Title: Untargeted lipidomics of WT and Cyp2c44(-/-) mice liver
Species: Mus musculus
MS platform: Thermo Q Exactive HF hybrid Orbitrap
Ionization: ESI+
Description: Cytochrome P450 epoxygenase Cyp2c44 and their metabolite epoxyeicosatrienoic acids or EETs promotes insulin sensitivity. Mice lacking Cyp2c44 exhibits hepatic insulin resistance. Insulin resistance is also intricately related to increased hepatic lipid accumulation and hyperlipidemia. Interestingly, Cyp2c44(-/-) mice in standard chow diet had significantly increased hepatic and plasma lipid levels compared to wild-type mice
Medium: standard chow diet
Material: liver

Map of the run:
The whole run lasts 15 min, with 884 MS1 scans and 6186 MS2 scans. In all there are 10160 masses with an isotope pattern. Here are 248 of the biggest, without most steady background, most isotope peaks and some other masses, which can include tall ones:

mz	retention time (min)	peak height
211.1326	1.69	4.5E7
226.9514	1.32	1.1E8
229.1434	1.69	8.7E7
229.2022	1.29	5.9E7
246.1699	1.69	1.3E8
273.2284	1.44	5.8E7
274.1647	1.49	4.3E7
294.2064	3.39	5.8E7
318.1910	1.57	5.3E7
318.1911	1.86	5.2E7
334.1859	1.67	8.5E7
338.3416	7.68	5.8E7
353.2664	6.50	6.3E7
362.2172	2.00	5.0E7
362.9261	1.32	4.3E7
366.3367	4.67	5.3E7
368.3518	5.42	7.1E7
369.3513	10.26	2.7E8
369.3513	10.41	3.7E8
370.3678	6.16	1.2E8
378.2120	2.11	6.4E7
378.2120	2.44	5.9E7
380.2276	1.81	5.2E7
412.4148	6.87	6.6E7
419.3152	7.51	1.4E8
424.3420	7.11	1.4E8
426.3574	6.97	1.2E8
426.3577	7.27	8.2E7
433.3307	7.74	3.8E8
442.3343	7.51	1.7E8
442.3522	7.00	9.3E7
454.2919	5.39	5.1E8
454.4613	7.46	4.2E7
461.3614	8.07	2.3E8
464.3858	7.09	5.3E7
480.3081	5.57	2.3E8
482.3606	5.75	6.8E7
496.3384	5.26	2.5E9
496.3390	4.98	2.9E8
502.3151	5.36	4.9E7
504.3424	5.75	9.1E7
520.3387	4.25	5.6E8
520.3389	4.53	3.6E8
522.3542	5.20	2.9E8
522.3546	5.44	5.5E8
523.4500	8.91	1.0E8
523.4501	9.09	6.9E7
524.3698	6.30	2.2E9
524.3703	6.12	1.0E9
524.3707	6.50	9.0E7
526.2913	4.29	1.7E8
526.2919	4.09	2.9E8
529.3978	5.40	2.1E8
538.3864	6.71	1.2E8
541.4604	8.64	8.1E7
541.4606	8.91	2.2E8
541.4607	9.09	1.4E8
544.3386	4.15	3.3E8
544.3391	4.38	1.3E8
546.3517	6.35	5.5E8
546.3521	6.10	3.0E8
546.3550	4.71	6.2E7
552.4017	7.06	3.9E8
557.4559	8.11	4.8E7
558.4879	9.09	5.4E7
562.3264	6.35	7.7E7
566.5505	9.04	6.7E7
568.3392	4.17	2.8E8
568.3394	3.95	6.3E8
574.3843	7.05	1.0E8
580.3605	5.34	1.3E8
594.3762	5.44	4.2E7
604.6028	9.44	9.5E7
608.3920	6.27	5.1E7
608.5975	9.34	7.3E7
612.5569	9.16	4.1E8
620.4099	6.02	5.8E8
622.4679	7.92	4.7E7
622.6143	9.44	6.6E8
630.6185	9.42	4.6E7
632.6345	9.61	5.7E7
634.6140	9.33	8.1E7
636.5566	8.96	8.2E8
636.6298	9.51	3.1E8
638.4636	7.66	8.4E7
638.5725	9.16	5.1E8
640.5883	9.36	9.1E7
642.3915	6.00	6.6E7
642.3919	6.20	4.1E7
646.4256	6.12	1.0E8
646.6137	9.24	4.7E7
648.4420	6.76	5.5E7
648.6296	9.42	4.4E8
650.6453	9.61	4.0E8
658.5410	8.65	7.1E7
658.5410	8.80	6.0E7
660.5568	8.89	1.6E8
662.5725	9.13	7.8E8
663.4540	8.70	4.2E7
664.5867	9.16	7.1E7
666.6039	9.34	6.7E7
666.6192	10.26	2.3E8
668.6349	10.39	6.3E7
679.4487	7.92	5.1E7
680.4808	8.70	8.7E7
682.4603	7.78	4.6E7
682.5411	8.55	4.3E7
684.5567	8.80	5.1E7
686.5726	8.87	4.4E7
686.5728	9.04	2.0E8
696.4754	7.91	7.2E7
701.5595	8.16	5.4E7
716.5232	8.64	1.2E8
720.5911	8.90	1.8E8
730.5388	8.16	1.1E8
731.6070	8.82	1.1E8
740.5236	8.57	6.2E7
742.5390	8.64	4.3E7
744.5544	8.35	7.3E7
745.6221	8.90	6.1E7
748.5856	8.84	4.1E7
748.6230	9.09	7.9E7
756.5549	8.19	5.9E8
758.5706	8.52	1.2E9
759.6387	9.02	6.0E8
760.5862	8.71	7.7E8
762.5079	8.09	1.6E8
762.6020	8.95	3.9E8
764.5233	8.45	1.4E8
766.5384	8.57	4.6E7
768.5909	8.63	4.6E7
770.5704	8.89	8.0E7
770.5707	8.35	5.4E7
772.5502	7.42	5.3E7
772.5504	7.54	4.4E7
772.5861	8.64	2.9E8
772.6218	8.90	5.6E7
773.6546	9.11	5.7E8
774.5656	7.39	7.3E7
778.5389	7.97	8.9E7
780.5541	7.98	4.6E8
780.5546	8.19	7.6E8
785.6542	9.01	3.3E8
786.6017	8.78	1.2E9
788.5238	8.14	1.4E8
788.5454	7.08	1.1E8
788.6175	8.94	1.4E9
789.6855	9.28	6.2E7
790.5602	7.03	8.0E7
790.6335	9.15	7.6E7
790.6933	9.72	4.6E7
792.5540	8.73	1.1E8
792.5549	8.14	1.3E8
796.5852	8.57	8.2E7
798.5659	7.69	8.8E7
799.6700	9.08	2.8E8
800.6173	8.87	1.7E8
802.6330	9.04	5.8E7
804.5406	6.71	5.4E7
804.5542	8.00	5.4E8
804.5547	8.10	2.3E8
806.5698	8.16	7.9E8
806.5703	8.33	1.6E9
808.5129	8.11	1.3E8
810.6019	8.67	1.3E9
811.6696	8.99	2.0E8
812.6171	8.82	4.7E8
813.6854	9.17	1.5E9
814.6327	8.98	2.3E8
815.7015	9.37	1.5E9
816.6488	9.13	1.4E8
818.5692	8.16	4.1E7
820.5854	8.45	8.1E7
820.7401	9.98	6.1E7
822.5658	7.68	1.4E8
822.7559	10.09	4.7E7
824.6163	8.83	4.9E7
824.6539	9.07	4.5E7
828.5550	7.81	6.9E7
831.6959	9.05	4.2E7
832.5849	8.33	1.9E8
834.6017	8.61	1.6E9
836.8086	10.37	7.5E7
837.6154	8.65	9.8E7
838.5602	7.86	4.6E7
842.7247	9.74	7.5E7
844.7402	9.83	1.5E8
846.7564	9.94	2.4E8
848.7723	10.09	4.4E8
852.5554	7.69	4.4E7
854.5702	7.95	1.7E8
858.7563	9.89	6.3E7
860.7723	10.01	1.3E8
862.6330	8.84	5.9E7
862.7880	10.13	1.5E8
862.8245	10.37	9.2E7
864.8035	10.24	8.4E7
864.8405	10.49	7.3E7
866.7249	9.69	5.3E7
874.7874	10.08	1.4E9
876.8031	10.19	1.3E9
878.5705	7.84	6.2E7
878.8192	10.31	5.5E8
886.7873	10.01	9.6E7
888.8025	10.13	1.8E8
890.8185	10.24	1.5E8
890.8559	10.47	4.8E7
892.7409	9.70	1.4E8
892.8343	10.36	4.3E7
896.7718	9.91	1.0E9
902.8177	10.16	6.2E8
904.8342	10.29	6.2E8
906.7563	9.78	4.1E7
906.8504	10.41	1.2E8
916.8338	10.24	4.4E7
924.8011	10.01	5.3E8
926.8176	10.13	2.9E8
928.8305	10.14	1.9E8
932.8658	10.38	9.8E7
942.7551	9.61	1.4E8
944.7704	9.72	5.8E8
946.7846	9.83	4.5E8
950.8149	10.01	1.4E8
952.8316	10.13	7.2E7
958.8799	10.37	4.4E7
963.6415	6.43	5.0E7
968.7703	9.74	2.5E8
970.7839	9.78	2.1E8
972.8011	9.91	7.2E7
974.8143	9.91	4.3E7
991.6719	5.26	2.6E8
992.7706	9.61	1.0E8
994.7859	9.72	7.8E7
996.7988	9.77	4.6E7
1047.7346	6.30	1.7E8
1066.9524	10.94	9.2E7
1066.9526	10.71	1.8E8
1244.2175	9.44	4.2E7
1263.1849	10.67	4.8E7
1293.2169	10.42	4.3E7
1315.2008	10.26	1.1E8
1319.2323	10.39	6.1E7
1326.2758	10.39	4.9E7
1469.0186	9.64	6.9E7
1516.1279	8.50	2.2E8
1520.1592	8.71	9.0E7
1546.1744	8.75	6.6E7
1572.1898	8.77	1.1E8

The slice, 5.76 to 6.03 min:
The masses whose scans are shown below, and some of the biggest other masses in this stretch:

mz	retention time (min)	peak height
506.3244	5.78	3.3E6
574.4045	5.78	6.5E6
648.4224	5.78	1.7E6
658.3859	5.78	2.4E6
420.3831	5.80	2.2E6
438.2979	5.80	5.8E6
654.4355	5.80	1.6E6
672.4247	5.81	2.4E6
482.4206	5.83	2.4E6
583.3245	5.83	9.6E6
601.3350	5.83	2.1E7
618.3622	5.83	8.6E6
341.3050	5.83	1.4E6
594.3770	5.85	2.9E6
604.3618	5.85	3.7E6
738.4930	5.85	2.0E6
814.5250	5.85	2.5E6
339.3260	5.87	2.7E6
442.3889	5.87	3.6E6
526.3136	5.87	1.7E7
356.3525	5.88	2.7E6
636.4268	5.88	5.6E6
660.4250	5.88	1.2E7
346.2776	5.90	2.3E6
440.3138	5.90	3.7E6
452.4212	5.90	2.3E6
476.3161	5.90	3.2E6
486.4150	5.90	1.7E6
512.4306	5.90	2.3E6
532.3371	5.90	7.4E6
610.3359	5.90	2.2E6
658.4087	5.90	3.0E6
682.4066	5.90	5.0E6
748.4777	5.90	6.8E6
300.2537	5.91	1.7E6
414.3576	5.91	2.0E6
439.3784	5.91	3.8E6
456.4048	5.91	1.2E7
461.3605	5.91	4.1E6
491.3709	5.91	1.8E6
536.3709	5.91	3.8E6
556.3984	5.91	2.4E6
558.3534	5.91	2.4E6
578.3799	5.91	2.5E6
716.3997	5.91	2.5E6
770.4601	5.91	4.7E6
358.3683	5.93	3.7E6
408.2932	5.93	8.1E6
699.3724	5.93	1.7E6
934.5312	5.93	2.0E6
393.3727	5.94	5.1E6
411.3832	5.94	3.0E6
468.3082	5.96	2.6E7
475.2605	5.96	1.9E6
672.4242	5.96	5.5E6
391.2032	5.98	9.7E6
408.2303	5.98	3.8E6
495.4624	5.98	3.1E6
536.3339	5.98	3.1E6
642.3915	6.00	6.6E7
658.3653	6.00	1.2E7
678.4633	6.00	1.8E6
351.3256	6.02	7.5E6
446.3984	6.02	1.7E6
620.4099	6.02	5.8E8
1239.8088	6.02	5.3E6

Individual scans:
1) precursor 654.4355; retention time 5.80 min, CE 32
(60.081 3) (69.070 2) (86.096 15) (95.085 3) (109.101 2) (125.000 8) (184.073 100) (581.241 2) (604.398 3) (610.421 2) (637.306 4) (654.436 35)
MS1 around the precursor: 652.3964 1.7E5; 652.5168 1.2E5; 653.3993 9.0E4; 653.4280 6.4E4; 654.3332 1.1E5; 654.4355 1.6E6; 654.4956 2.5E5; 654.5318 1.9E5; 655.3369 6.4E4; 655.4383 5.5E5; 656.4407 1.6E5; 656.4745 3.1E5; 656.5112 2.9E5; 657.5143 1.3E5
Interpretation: Tentative composition C32H65NO10P+. (p = 0.67). Likely class: Glycerophospholipids.
Fragment ions:
86.096 C5H12N+
125.000 C2H6O4P+
184.073 C5H15NO4P+
654.436 C32H65NO10P+ precursor

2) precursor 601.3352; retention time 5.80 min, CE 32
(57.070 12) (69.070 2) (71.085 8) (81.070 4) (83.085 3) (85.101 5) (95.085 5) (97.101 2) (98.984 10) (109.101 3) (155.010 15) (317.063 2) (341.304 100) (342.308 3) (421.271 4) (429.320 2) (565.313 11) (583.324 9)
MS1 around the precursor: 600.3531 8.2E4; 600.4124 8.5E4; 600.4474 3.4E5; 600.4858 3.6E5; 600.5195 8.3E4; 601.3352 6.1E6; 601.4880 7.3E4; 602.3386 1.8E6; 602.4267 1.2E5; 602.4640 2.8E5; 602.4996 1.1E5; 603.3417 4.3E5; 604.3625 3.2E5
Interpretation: Likely the lipid LPI 18:0 (C27H53O12P, [M+H]+). (p = 0.74).
Fragment ions:
57.070 C4H9+
71.085 C5H11+
85.101 C6H13+
95.085 C7H11+
98.984 H4O4P+
155.010 C3H8O5P+
341.304 C21H41O3+
421.271 C21H42O6P+
565.313 C27H50O10P+
583.324 C27H52O11P+

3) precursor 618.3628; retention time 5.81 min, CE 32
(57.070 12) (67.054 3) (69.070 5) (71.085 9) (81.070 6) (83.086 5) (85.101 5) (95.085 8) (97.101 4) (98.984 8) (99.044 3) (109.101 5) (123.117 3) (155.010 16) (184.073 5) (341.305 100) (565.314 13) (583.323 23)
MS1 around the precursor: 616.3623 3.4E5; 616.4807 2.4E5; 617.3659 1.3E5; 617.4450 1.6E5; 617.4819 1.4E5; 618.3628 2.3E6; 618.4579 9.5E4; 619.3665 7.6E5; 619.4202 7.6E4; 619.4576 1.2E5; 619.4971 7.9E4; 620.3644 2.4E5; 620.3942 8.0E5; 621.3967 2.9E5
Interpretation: Elutes with scan 2, and the two masses fit one molecule, C27H53O12P, as [M+H]+ there and [M+NH4]+ here. Likely the lipid LPI 18:0 (C27H53O12P, [M+NH4]+). (p = 0.76).
Fragment ions:
57.070 C4H9+
69.070 C5H9+
71.085 C5H11+
81.070 C6H9+
83.086 C6H11+
85.101 C6H13+
95.085 C7H11+
98.984 H4O4P+
109.101 C8H13+
155.010 C3H8O5P+
184.073 C5H15NO4P+
341.305 C21H41O3+
565.314 C27H50O10P+
583.323 C27H52O11P+

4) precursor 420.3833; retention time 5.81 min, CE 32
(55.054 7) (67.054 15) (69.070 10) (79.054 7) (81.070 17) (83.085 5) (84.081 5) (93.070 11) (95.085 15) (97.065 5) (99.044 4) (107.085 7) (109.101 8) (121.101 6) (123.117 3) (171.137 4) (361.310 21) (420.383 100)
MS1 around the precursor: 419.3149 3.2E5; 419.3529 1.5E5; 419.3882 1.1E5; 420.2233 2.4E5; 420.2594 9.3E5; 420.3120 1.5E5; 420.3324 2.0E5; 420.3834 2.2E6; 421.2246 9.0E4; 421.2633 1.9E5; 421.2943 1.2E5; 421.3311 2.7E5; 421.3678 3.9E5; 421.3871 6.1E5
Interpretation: C27H50NO2+; most likely C27H50NO2 as [M]+. No structure assigned. (p = 0.89).
Fragment ions:
55.054 C4H7+
67.054 C5H7+
69.070 C5H9+
79.054 C6H7+
81.070 C6H9+
83.085 C6H11+
84.081 C5H10N+
93.070 C7H9+
95.085 C7H11+
97.065 C6H9O+
99.044 C5H7O2+
107.085 C8H11+
109.101 C8H13+
171.137 C10H19O2+
361.310 C24H41O2+
420.383 C27H50NO2+ precursor

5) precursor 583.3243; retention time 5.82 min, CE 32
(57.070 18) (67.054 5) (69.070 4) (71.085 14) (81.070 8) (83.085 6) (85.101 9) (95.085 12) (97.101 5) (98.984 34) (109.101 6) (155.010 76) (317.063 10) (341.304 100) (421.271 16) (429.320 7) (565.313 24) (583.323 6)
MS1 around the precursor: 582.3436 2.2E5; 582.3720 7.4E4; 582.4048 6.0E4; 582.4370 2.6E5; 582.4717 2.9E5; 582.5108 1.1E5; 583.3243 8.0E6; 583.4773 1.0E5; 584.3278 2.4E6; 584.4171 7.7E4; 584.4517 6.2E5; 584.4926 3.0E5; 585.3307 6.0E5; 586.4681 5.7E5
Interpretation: Appears at about the same time as scan 2, and together they fit one molecule, C27H53O12P, as [M+H]+ there and [M+H-H2O]+ here. Likely the lipid LPI 18:0 (C27H53O12P, [M+H-H2O]+). (p = 0.79).
Fragment ions:
57.070 C4H9+
67.054 C5H7+
69.070 C5H9+
71.085 C5H11+
81.070 C6H9+
83.085 C6H11+
85.101 C6H13+
95.085 C7H11+
97.101 C7H13+
98.984 H4O4P+
109.101 C8H13+
155.010 C3H8O5P+
317.063 C9H18O10P+
341.304 C21H41O3+
421.271 C21H42O6P+
429.320 C24H45O6+
565.313 C27H50O10P+
583.323 C27H52O11P+ precursor

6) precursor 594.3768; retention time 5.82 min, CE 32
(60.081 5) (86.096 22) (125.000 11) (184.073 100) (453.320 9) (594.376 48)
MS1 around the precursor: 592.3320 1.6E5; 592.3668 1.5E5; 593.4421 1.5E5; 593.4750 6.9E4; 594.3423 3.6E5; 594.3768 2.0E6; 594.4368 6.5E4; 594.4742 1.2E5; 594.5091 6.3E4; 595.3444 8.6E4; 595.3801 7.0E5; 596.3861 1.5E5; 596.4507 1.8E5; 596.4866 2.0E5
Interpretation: Likely the lipid PC 21:1;O (C29H57NO9P, [M]+). (p = 0.83).
Fragment ions:
60.081 C3H10N+
86.096 C5H12N+
125.000 C2H6O4P+
184.073 C5H15NO4P+
453.320 C26H45O6+
594.376 C29H57NO9P+ precursor

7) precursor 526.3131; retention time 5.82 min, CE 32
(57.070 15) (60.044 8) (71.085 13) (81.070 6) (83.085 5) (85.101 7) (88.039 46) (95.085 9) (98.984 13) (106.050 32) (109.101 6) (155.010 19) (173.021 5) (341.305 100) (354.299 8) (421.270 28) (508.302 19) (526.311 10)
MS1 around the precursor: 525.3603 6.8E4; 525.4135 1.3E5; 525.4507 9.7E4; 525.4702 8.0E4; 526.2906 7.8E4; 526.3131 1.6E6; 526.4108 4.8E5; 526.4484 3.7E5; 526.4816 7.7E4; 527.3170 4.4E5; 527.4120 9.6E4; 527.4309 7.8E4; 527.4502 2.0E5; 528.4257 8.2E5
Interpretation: A weak lead: LPS 18:0, C24H48NO9P, [M+H]+. (p = 0.69).
Fragment ions:
57.070 C4H9+
60.044 C2H6NO+
71.085 C5H11+
81.070 C6H9+
83.085 C6H11+
85.101 C6H13+
88.039 C3H6NO2+
95.085 C7H11+
98.984 H4O4P+
106.050 C3H8NO3+
109.101 C8H13+
155.010 C3H8O5P+
173.021 C3H10O6P+
341.305 C21H41O3+
354.299 C21H40NO3+
421.270 C21H42O6P+
508.302 C24H47NO8P+
526.311 C24H49NO9P+ precursor

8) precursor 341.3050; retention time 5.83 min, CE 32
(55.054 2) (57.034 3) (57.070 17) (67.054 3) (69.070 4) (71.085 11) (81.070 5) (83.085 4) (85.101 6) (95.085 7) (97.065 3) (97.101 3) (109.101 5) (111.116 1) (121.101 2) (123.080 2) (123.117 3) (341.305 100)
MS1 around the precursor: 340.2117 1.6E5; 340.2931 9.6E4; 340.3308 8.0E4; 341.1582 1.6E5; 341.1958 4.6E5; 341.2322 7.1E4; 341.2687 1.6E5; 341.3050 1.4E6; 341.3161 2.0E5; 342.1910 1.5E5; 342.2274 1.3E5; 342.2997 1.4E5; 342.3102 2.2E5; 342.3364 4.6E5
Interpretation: Likely the lipid MG 18:0 (C21H42O4, [M+H-H2O]+). (p = 0.89).
Fragment ions:
55.054 C4H7+
57.034 C3H5O+
57.070 C4H9+
67.054 C5H7+
69.070 C5H9+
71.085 C5H11+
81.070 C6H9+
83.085 C6H11+
85.101 C6H13+
95.085 C7H11+
97.065 C6H9O+
97.101 C7H13+
109.101 C8H13+
111.116 C8H15+
341.305 C21H41O3+ precursor

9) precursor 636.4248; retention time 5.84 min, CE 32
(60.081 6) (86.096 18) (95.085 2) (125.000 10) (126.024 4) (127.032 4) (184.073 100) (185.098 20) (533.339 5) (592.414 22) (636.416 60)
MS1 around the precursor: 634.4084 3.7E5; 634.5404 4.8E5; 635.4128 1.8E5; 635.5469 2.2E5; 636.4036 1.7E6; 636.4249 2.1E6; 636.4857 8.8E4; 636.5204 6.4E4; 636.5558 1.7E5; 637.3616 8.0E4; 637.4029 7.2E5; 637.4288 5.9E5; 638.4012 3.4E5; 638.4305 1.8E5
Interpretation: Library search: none. No formula scored well. Small ions: 86.096 C5H12N+, 60.081 C3H10N+.

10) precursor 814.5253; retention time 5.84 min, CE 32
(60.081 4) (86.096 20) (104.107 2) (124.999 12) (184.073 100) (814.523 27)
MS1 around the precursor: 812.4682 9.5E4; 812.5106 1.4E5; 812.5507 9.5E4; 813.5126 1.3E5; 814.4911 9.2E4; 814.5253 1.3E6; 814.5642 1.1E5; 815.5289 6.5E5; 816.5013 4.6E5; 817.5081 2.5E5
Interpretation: Tentative composition C43H77NO11P+. (p = 0.68). Likely class: Glycerophospholipids.
Fragment ions:
60.081 C3H10N+
86.096 C5H12N+
124.999 C2H6O4P+
184.073 C5H15NO4P+
814.523 C43H77NO11P+ precursor

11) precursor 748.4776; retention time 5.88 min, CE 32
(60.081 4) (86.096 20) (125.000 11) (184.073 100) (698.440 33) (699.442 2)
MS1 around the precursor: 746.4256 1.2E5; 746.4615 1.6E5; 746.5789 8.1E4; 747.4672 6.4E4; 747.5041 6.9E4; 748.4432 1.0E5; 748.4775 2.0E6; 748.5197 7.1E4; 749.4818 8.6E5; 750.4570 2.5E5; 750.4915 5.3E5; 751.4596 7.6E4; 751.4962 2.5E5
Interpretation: A weak lead: PC 30:3;O3, C38H70NO11P, [M+H]+. (p = 0.61).
Fragment ions:
60.081 C3H10N+
86.096 C5H12N+
125.000 C2H6O4P+
184.073 C5H15NO4P+
698.440 C37H65NO9P+

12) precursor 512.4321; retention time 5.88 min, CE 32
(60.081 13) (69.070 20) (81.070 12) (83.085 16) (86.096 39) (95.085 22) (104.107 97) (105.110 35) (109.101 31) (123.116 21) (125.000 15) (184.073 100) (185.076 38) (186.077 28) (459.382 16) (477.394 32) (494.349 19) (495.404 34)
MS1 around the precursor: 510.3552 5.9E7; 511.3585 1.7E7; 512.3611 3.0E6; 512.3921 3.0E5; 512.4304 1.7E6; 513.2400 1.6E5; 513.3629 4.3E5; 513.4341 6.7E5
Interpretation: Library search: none. No formula scored well. Precursor loses NH3 to 495.404, H2O + NH3 to 477.394. Small ions: 109.101 C8H13+, 104.107 C5H14NO+, 95.085 C7H11+, 86.096 C5H12N+, 83.085 C6H11+, 81.070 C6H9+, 69.070 C5H9+, 60.081 C3H10N+. The spectrum may be mixed.

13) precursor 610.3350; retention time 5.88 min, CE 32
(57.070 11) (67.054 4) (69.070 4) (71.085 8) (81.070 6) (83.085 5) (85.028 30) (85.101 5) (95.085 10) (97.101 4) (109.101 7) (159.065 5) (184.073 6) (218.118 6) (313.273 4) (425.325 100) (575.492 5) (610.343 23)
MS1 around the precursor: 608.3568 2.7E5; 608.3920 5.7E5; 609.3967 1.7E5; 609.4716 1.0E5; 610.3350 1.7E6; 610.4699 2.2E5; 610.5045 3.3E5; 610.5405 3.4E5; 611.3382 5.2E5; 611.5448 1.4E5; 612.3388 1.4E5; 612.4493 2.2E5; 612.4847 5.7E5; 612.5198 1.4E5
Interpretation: Composition C28H53NO11P+; not identified further. (p = 0.98). Likely class: Glycerophospholipids.
Fragment ions:
57.070 C4H9+
69.070 C5H9+
71.085 C5H11+
81.070 C6H9+
83.085 C6H11+
85.028 C4H5O2+
85.101 C6H13+
95.085 C7H11+
109.101 C8H13+
159.065 C7H11O4+
184.073 C5H15NO4P+
218.118 C13H16NO2+
313.273 C19H37O3+
425.325 C25H45O5+

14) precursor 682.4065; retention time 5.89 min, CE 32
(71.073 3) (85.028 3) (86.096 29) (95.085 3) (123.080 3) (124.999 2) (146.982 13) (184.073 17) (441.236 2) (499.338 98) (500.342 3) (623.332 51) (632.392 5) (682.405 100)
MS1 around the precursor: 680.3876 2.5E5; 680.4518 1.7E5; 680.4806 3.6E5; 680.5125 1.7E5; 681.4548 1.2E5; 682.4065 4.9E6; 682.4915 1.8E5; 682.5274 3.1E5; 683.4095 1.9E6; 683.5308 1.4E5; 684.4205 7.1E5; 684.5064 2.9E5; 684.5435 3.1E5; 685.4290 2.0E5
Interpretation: C34H62NNaO9P+; most likely C34H62NO9P as [M+Na]+. No structure assigned. (p = 0.89). Likely class: Glycerophospholipids.
Fragment ions:
86.096 C5H12N+
146.982 C2H5NaO4P+
623.332 C31H53NaO9P+
682.405 C34H62NNaO9P+ precursor

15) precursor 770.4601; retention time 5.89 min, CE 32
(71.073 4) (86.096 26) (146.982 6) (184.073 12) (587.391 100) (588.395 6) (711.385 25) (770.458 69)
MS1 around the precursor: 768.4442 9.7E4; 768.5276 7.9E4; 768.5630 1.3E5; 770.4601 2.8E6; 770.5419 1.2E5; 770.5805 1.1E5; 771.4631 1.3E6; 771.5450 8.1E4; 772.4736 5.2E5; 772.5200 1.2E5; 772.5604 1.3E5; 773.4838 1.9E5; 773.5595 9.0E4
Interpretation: Elutes with scan 11, and together they fit one molecule, C38H70NO11P, as [M+H]+ there and [M+Na]+ here. A weak lead: PC 30:3;O3, C38H70NO11P, [M+Na]+. This ion alone may not settle the call. (p = 0.57).
Fragment ions:
86.096 C5H12N+
146.982 C2H5NaO4P+
711.385 C35H61NaO11P+
770.458 C38H70NNaO11P+ precursor

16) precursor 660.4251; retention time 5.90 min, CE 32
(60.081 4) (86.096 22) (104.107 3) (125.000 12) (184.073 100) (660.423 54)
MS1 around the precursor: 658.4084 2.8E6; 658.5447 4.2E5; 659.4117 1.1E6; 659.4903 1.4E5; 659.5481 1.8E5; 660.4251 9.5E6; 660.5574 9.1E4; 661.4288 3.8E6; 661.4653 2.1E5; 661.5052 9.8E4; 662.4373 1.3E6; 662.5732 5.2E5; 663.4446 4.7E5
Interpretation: Appears at about the same time as scan 14, and together they fit one molecule, C34H62NO9P, as [M+Na]+ there and [M+H]+ here. From this scan alone: A weak lead: PC 26:2;O2, C34H64NO10P, [M+H-H2O]+. (p = 0.51).
Fragment ions:
60.081 C3H10N+
86.096 C5H12N+
125.000 C2H6O4P+
184.073 C5H15NO4P+
660.423 C34H63NO9P+ precursor

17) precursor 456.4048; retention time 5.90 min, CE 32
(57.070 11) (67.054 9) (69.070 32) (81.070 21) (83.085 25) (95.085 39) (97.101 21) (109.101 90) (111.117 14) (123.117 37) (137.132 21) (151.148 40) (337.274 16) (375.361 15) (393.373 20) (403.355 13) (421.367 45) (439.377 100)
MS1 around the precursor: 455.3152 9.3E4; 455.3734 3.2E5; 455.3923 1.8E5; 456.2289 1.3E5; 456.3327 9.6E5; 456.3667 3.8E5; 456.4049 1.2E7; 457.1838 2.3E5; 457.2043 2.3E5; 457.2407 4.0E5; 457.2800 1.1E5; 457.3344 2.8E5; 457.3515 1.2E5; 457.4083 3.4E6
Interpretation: Composition C27H54NO4+; not identified further. (p = 0.99).
Fragment ions:
57.070 C4H9+
67.054 C5H7+
69.070 C5H9+
81.070 C6H9+
83.085 C6H11+
95.085 C7H11+
97.101 C7H13+
109.101 C8H13+
111.117 C8H15+
137.132 C10H17+
151.148 C11H19+
375.361 C26H47O+
393.373 C26H49O2+
403.355 C27H47O2+
421.367 C27H49O3+
439.377 C27H51O4+

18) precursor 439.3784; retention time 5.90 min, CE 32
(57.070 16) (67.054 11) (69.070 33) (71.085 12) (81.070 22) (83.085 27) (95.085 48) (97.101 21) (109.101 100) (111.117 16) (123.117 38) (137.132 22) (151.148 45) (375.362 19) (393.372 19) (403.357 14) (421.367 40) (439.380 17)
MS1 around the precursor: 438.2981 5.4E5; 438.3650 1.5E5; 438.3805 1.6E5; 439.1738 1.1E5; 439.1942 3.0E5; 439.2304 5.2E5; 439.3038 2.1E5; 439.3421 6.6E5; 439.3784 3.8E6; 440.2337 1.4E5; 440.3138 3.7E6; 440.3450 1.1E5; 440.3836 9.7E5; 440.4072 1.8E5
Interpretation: Elutes with scan 17, and the two masses fit one molecule, C27H50O4, as [M+NH4]+ there and [M+H]+ here. So this ion is probably C27H51O4+.
Fragment ions:
57.070 C4H9+
67.054 C5H7+
69.070 C5H9+
71.085 C5H11+
81.070 C6H9+
83.085 C6H11+
95.085 C7H11+
97.101 C7H13+
109.101 C8H13+
111.117 C8H15+
137.132 C10H17+
151.148 C11H19+
375.362 C26H47O+
393.372 C26H49O2+
403.357 C27H47O2+
421.367 C27H49O3+
439.380 C27H51O4+ precursor

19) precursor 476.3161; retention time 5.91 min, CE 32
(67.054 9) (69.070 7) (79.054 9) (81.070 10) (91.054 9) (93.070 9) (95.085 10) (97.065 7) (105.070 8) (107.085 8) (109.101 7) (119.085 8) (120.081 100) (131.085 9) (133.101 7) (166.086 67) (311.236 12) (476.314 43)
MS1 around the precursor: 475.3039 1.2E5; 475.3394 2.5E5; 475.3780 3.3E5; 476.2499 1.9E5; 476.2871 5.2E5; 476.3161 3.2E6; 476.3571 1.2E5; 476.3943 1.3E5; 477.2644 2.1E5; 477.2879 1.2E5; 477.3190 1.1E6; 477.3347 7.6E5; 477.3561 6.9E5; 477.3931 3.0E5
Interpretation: C31H42NO3+; most likely C31H41NO3 as [M+H]+. No structure assigned. (p = 0.91). Likely class: Carboxylic acids and derivatives.
Fragment ions:
67.054 C5H7+
69.070 C5H9+
79.054 C6H7+
81.070 C6H9+
91.054 C7H7+
93.070 C7H9+
95.085 C7H11+
97.065 C6H9O+
105.070 C8H9+
107.085 C8H11+
109.101 C8H13+
119.085 C9H11+
120.081 C8H10N+
131.085 C10H11+
133.101 C10H13+
166.086 C9H12NO2+
311.236 C22H31O+
476.314 C31H42NO3+ precursor

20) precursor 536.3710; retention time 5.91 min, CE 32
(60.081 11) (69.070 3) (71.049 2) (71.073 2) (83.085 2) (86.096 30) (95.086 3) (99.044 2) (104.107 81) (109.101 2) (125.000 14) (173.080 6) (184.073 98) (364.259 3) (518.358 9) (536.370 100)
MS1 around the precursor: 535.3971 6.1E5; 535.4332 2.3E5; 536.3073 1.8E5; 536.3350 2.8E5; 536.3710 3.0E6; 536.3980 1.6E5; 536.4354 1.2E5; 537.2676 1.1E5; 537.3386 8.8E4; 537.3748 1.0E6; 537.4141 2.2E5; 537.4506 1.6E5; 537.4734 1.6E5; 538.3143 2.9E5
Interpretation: LPC 19:1, C27H54NO7P, [M+H]+; lysophosphatidylcholine by its class-specific fragments.
Fragment ions:
60.081 C3H10N+
86.096 C5H12N+
104.107 C5H14NO+
125.000 C2H6O4P+
173.080 C8H13O4+
184.073 C5H15NO4P+
518.358 C27H53NO6P+
536.370 C27H55NO7P+ precursor

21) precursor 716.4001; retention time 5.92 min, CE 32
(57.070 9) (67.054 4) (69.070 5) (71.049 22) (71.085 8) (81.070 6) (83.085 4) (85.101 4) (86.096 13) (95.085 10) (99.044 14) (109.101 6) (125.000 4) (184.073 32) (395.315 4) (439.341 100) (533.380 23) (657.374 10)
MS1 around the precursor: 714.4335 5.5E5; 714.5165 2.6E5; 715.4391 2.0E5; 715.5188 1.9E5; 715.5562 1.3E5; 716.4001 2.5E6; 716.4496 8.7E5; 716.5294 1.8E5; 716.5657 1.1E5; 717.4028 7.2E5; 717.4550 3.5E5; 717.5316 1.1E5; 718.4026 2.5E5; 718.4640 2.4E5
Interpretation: Tentative composition C32H63NO14P+. This ion alone may not settle the call. (p = 0.80).
Fragment ions:
57.070 C4H9+
67.054 C5H7+
69.070 C5H9+
71.049 C4H7O+
71.085 C5H11+
81.070 C6H9+
95.085 C7H11+
99.044 C5H7O2+
109.101 C8H13+
184.073 C5H15NO4P+
439.341 C26H47O5+

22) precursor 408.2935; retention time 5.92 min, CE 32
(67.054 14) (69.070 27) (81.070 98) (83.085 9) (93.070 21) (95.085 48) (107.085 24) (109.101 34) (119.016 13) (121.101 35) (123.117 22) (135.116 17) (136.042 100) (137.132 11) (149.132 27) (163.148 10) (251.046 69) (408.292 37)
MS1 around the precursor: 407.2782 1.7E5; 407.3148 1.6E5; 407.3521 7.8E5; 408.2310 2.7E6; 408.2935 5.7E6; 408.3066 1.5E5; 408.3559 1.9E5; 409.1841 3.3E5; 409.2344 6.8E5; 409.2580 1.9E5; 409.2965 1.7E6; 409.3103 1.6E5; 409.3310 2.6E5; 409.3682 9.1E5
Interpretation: C24H42NO2S+; most likely C24H41NO2S as [M+H]+. No structure assigned. (p = 0.96). Likely class: Prenol lipids.
Fragment ions:
67.054 C5H7+
69.070 C5H9+
81.070 C6H9+
83.085 C6H11+
93.070 C7H9+
95.085 C7H11+
107.085 C8H11+
109.101 C8H13+
119.016 C4H7O2S+
135.116 C10H15+
136.042 C4H10NO2S+
137.132 C10H17+
149.132 C11H17+
163.148 C12H19+
408.292 C24H42NO2S+ precursor
Structure candidates for C24H41NO2S [M+H]+, most likely first:
COC(=O)C(N)CSCC=C(C)CCC=C(C)CCC=C(C)CCC=C(C)C (37%)
COC(=O)C(CS)NCC=C(C)CCC=C(C)CCC=C(C)CCC=C(C)C (4%)
COC(=O)C(N)CSC(C=C(C)CCC=C(C)C)CC=C(C)CCC=C(C)C (3%)
not listed (56%)

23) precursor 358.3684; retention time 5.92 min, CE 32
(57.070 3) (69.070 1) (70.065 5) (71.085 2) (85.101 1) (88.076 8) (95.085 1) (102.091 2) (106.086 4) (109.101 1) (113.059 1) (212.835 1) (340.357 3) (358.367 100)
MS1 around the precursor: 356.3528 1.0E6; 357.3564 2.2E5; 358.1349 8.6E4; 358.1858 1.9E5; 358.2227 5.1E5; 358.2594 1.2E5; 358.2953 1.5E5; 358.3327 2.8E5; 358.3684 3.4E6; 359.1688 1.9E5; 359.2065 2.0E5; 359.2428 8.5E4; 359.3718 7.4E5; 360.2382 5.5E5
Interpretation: Composition C22H48NO2+; not identified further. (p = 1.00).
Fragment ions:
57.070 C4H9+
69.070 C5H9+
71.085 C5H11+
85.101 C6H13+
95.085 C7H11+
109.101 C8H13+
340.357 C22H46NO+
358.367 C22H48NO2+ precursor

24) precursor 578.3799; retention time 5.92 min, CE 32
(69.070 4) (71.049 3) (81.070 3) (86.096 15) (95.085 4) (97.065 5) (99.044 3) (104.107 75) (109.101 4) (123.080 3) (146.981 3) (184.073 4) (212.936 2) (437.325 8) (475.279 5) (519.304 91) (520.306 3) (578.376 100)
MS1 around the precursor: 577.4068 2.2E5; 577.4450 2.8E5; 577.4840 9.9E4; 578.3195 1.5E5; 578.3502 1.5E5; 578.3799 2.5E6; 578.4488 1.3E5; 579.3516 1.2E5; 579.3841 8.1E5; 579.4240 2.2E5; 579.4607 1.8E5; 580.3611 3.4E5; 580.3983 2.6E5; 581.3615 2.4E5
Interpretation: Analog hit: LPC O-18:0 | [M+Na]+ | delta +46.0055 | +CH2O2. That gives C27H58NO8P ([M+Na]+). Treat the relationship as a lead only.
Fragment ions:
86.096 C5H12N+
104.107 C5H14NO+
146.981 C2H5NaO4P+
519.304 C24H49NaO8P+
578.376 C27H58NNaO8P+ precursor

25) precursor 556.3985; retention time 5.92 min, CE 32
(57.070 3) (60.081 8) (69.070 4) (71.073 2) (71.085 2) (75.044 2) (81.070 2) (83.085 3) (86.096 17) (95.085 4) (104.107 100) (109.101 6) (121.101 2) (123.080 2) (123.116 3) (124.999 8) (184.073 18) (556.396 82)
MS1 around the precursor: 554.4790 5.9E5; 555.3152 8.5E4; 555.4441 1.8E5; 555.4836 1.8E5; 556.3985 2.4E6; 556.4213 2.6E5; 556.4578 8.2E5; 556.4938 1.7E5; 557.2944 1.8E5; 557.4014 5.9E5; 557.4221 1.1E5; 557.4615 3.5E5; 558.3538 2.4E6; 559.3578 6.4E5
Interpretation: Elutes with scan 24, and together they fit one molecule, C27H58NO8P, as [M+Na]+ there and [M+H]+ here. That would make the ion C27H59NO8P+.
Fragment ions:
60.081 C3H10N+
86.096 C5H12N+
95.085 C7H11+
104.107 C5H14NO+
109.101 C8H13+
124.999 C2H6O4P+
184.073 C5H15NO4P+
556.396 C27H59NO8P+ precursor

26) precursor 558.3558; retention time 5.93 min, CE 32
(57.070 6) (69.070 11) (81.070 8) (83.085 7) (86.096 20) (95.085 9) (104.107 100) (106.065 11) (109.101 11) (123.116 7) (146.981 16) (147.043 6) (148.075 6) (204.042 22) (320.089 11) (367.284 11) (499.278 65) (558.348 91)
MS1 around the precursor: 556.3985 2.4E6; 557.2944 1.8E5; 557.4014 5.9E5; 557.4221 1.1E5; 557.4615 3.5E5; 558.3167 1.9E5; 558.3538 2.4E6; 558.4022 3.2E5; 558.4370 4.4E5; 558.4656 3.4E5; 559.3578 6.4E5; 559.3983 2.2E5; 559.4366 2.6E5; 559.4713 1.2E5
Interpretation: Comes out with scan 20, and the two masses fit one molecule, C27H54NO7P, as [M+H]+ there and [M+Na]+ here. A weak lead: LPC 19:1, C27H54NO7P, [M+Na]+. This scan alone may not settle the call. (p = 0.89).
Fragment ions:
57.070 C4H9+
69.070 C5H9+
81.070 C6H9+
83.085 C6H11+
86.096 C5H12N+
95.085 C7H11+
104.107 C5H14NO+
106.065 C7H8N+
109.101 C8H13+
146.981 C2H5NaO4P+
147.043 C9H7O2+
148.075 C9H10NO+
320.089 C10H20NNaO7P+
499.278 C24H45NaO7P+
558.348 C27H54NNaO7P+ precursor

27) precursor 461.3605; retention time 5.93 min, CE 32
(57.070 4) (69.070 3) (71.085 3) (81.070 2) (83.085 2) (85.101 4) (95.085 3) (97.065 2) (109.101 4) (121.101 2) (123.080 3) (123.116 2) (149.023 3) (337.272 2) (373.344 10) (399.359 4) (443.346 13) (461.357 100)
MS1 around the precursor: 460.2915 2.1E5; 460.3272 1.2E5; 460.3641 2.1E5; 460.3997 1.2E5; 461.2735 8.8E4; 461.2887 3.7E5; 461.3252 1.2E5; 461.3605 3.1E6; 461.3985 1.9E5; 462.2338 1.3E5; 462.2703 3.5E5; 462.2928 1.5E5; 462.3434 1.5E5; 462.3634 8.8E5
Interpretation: Comes out with scan 17, and together they fit one molecule, C27H50O4, as [M+NH4]+ there and [M+Na]+ here. That would make the ion C27H50NaO4+.
Fragment ions:
57.070 C4H9+
69.070 C5H9+
71.085 C5H11+
81.070 C6H9+
83.085 C6H11+
85.101 C6H13+
95.085 C7H11+
97.065 C6H9O+
109.101 C8H13+
399.359 C26H48NaO+
461.357 C27H50NaO4+ precursor

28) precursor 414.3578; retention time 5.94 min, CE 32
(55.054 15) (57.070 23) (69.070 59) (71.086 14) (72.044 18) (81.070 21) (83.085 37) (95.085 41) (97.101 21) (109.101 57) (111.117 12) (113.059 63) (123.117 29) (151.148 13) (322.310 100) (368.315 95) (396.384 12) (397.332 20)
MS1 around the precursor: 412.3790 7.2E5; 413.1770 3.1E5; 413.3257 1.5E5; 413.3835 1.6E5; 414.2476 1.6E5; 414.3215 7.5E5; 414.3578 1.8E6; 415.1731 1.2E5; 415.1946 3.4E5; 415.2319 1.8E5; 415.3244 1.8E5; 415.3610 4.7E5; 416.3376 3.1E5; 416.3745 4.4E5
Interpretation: Tentative composition C24H48NO4+. (p = 0.90). Likely class: Fatty Acyls.
Fragment ions:
55.054 C4H7+
57.070 C4H9+
69.070 C5H9+
71.086 C5H11+
72.044 C3H6NO+
81.070 C6H9+
83.085 C6H11+
95.085 C7H11+
97.101 C7H13+
109.101 C8H13+
111.117 C8H15+
113.059 C6H9O2+
151.148 C11H19+
322.310 C21H40NO+
368.315 C22H42NO3+
397.332 C24H45O4+

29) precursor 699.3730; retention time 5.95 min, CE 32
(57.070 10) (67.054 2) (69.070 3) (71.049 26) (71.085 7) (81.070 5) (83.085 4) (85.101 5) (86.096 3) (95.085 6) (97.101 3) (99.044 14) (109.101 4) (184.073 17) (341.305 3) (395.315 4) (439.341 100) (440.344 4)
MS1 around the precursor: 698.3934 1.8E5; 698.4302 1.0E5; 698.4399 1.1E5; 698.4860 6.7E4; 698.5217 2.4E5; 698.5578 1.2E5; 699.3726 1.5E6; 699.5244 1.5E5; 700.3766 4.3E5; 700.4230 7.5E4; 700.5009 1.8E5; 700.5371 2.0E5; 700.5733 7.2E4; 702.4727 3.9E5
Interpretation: A weak lead: PI 23:1;O, C32H59O14P, [M+H]+. (p = 0.64).
Fragment ions:
57.070 C4H9+
71.049 C4H7O+
71.085 C5H11+
81.070 C6H9+
85.101 C6H13+
95.085 C7H11+
99.044 C5H7O2+
109.101 C8H13+
395.315 C24H43O4+
439.341 C26H47O5+

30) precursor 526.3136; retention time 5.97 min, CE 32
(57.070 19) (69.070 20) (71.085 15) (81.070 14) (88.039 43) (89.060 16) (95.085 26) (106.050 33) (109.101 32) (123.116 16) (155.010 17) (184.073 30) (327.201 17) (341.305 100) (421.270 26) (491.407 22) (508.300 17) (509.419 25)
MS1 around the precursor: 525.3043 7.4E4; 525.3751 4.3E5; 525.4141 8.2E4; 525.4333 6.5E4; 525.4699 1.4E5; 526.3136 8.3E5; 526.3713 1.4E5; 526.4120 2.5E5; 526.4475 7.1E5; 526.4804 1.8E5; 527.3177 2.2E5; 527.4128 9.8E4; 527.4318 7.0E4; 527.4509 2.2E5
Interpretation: Likely the lipid LPS 18:0 (C24H48NO9P, [M+H]+). (p = 0.79) The spectrum may be mixed.
Fragment ions:
57.070 C4H9+
69.070 C5H9+
71.085 C5H11+
81.070 C6H9+
88.039 C3H6NO2+
89.060 C4H9O2+
95.085 C7H11+
106.050 C3H8NO3+
109.101 C8H13+
155.010 C3H8O5P+
184.073 C5H15NO4P+
341.305 C21H41O3+
421.270 C21H42O6P+
508.300 C24H47NO8P+

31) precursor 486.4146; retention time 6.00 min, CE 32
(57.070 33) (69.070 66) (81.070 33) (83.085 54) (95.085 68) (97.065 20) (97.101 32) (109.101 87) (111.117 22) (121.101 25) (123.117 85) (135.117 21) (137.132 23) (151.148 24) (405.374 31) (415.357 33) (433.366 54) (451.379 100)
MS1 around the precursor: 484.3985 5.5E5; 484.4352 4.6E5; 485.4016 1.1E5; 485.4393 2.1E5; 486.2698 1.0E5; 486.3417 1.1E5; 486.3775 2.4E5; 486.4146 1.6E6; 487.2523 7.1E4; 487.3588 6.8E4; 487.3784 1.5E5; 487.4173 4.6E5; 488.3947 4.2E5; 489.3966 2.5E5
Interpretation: C28H56NO5+; most likely C28H52O5 as [M+NH4]+. No structure assigned. (p = 0.97).
Fragment ions:
57.070 C4H9+
69.070 C5H9+
81.070 C6H9+
83.085 C6H11+
95.085 C7H11+
97.065 C6H9O+
97.101 C7H13+
109.101 C8H13+
111.117 C8H15+
135.117 C10H15+
137.132 C10H17+
151.148 C11H19+
405.374 C27H49O2+
415.357 C28H47O2+
433.366 C28H49O3+
451.379 C28H51O4+

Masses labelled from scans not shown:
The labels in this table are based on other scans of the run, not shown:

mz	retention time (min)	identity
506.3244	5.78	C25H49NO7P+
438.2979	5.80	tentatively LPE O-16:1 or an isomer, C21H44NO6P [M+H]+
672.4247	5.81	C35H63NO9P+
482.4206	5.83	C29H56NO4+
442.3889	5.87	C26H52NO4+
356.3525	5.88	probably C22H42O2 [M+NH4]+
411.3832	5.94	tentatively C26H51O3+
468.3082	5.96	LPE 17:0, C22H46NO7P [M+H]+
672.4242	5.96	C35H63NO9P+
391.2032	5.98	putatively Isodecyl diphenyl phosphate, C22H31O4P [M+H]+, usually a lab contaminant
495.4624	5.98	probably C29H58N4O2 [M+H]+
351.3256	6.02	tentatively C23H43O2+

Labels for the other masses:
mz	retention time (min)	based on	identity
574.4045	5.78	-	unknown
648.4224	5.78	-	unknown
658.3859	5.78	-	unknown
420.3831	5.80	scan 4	probably C27H50NO2 [M]+
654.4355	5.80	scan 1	tentatively C32H65NO10P+
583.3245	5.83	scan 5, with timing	probably [M+H-H2O]+ of the molecule that gives 601.3350 (likely LPI 18:0)
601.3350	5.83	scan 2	likely LPI 18:0, C27H53O12P [M+H]+
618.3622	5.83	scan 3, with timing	probably [M+NH4]+ of the molecule that gives 601.3350 (likely LPI 18:0)
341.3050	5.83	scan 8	likely MG 18:0, C21H42O4 [M+H-H2O]+
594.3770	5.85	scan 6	likely PC 21:1;O, C29H57NO9P [M]+
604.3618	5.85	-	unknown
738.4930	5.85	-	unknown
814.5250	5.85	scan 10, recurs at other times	tentatively C43H77NO11P+ (perhaps background, or a peak's tail)
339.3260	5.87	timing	probably [M+H]+ of the molecule that gives 356.3525 (C22H42O2)
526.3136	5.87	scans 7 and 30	likely LPS 18:0, C24H48NO9P [M+H]+ (the spectrum may be mixed)
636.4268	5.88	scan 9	unknown
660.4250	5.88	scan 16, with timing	tentatively PC 26:2;O2, C34H64NO10P [M+H-H2O]+, though it may just be [M+H]+ of the molecule that gives 682.4066 (C34H62NO9P)
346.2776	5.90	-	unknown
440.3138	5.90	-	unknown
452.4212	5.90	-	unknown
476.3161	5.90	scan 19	probably C31H41NO3 [M+H]+
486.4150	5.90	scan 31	probably C28H52O5 [M+NH4]+
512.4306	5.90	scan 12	unknown
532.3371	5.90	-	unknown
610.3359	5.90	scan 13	C28H53NO11P+
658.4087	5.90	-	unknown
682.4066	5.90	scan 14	probably C34H62NO9P [M+Na]+
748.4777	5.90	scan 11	tentatively PC 30:3;O3, C38H70NO11P [M+H]+
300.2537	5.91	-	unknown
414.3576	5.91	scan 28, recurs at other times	tentatively C24H48NO4+ (perhaps background, or a peak's tail)
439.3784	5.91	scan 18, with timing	probably [M+H]+ of the molecule that gives 461.3605 (C27H50O4)
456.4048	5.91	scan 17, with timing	probably [M+NH4]+ of the molecule that gives 461.3605 (C27H50O4)
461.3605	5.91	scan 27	probably C27H50O4 [M+Na]+
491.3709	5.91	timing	probably [M+Na]+ of the molecule that gives 486.4150 (C28H52O5)
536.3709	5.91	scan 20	LPC 19:1, C27H54NO7P [M+H]+
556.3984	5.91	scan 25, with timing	probably [M+H]+ of the molecule that gives 578.3799 (C27H58NO8P)
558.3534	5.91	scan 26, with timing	probably [M+Na]+ of the molecule that gives 536.3709 (LPC 19:1)
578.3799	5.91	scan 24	probably C27H58NO8P [M+Na]+
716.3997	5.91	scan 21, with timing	probably [M+NH4]+ of the molecule that gives 699.3724 (tentatively PI 23:1;O)
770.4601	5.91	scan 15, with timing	probably [M+Na]+ of the molecule that gives 748.4777 (tentatively PC 30:3;O3)
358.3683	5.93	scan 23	C22H48NO2+
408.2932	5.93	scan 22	probably C24H41NO2S [M+H]+
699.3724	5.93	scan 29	tentatively PI 23:1;O, C32H59O14P [M+H]+
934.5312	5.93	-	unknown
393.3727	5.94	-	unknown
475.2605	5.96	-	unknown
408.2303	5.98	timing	probably [M+NH4]+ of the molecule that gives 391.2032 (putatively Isodecyl diphenyl phosphate), usually a lab contaminant
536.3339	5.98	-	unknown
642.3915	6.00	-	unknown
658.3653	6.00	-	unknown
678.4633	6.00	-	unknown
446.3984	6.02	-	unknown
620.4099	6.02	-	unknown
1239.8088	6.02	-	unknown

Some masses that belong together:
- At 5.83 min, 3 masses probably come from one molecule, likely LPI 18:0 (C27H53O12P): 601.3350 [M+H]+, 618.3622 [M+NH4]+ and 583.3245 [M+H-H2O]+.
- At 5.88 min, 2 masses probably come from one molecule, C22H42O2: 356.3525 [M+NH4]+ and 339.3260 [M+H]+.
- At 5.90 min, 2 masses probably come from one molecule, tentatively PC 30:3;O3 (C38H70NO11P): 748.4777 [M+H]+ and 770.4601 [M+Na]+.
- At 5.90 min, 2 masses probably come from one molecule, C28H52O5: 486.4150 [M+NH4]+ and 491.3709 [M+Na]+.
- At 5.91 min, 2 masses probably come from one molecule, LPC 19:1 (C27H54NO7P): 536.3709 [M+H]+ and 558.3534 [M+Na]+.
- At 5.91 min, 3 masses probably come from one molecule, C27H50O4: 461.3605 [M+Na]+, 439.3784 [M+H]+ and 456.4048 [M+NH4]+.
- At 5.91 min, 2 masses probably come from one molecule, C27H58NO8P: 578.3799 [M+Na]+ and 556.3984 [M+H]+.
- At 5.93 min, 2 masses probably come from one molecule, tentatively PI 23:1;O (C32H59O14P): 699.3724 [M+H]+ and 716.3997 [M+NH4]+.
- At 5.98 min, 2 masses probably come from one molecule, putatively Isodecyl diphenyl phosphate (C22H31O4P), usually a lab contaminant: 391.2032 [M+H]+ and 408.2303 [M+NH4]+.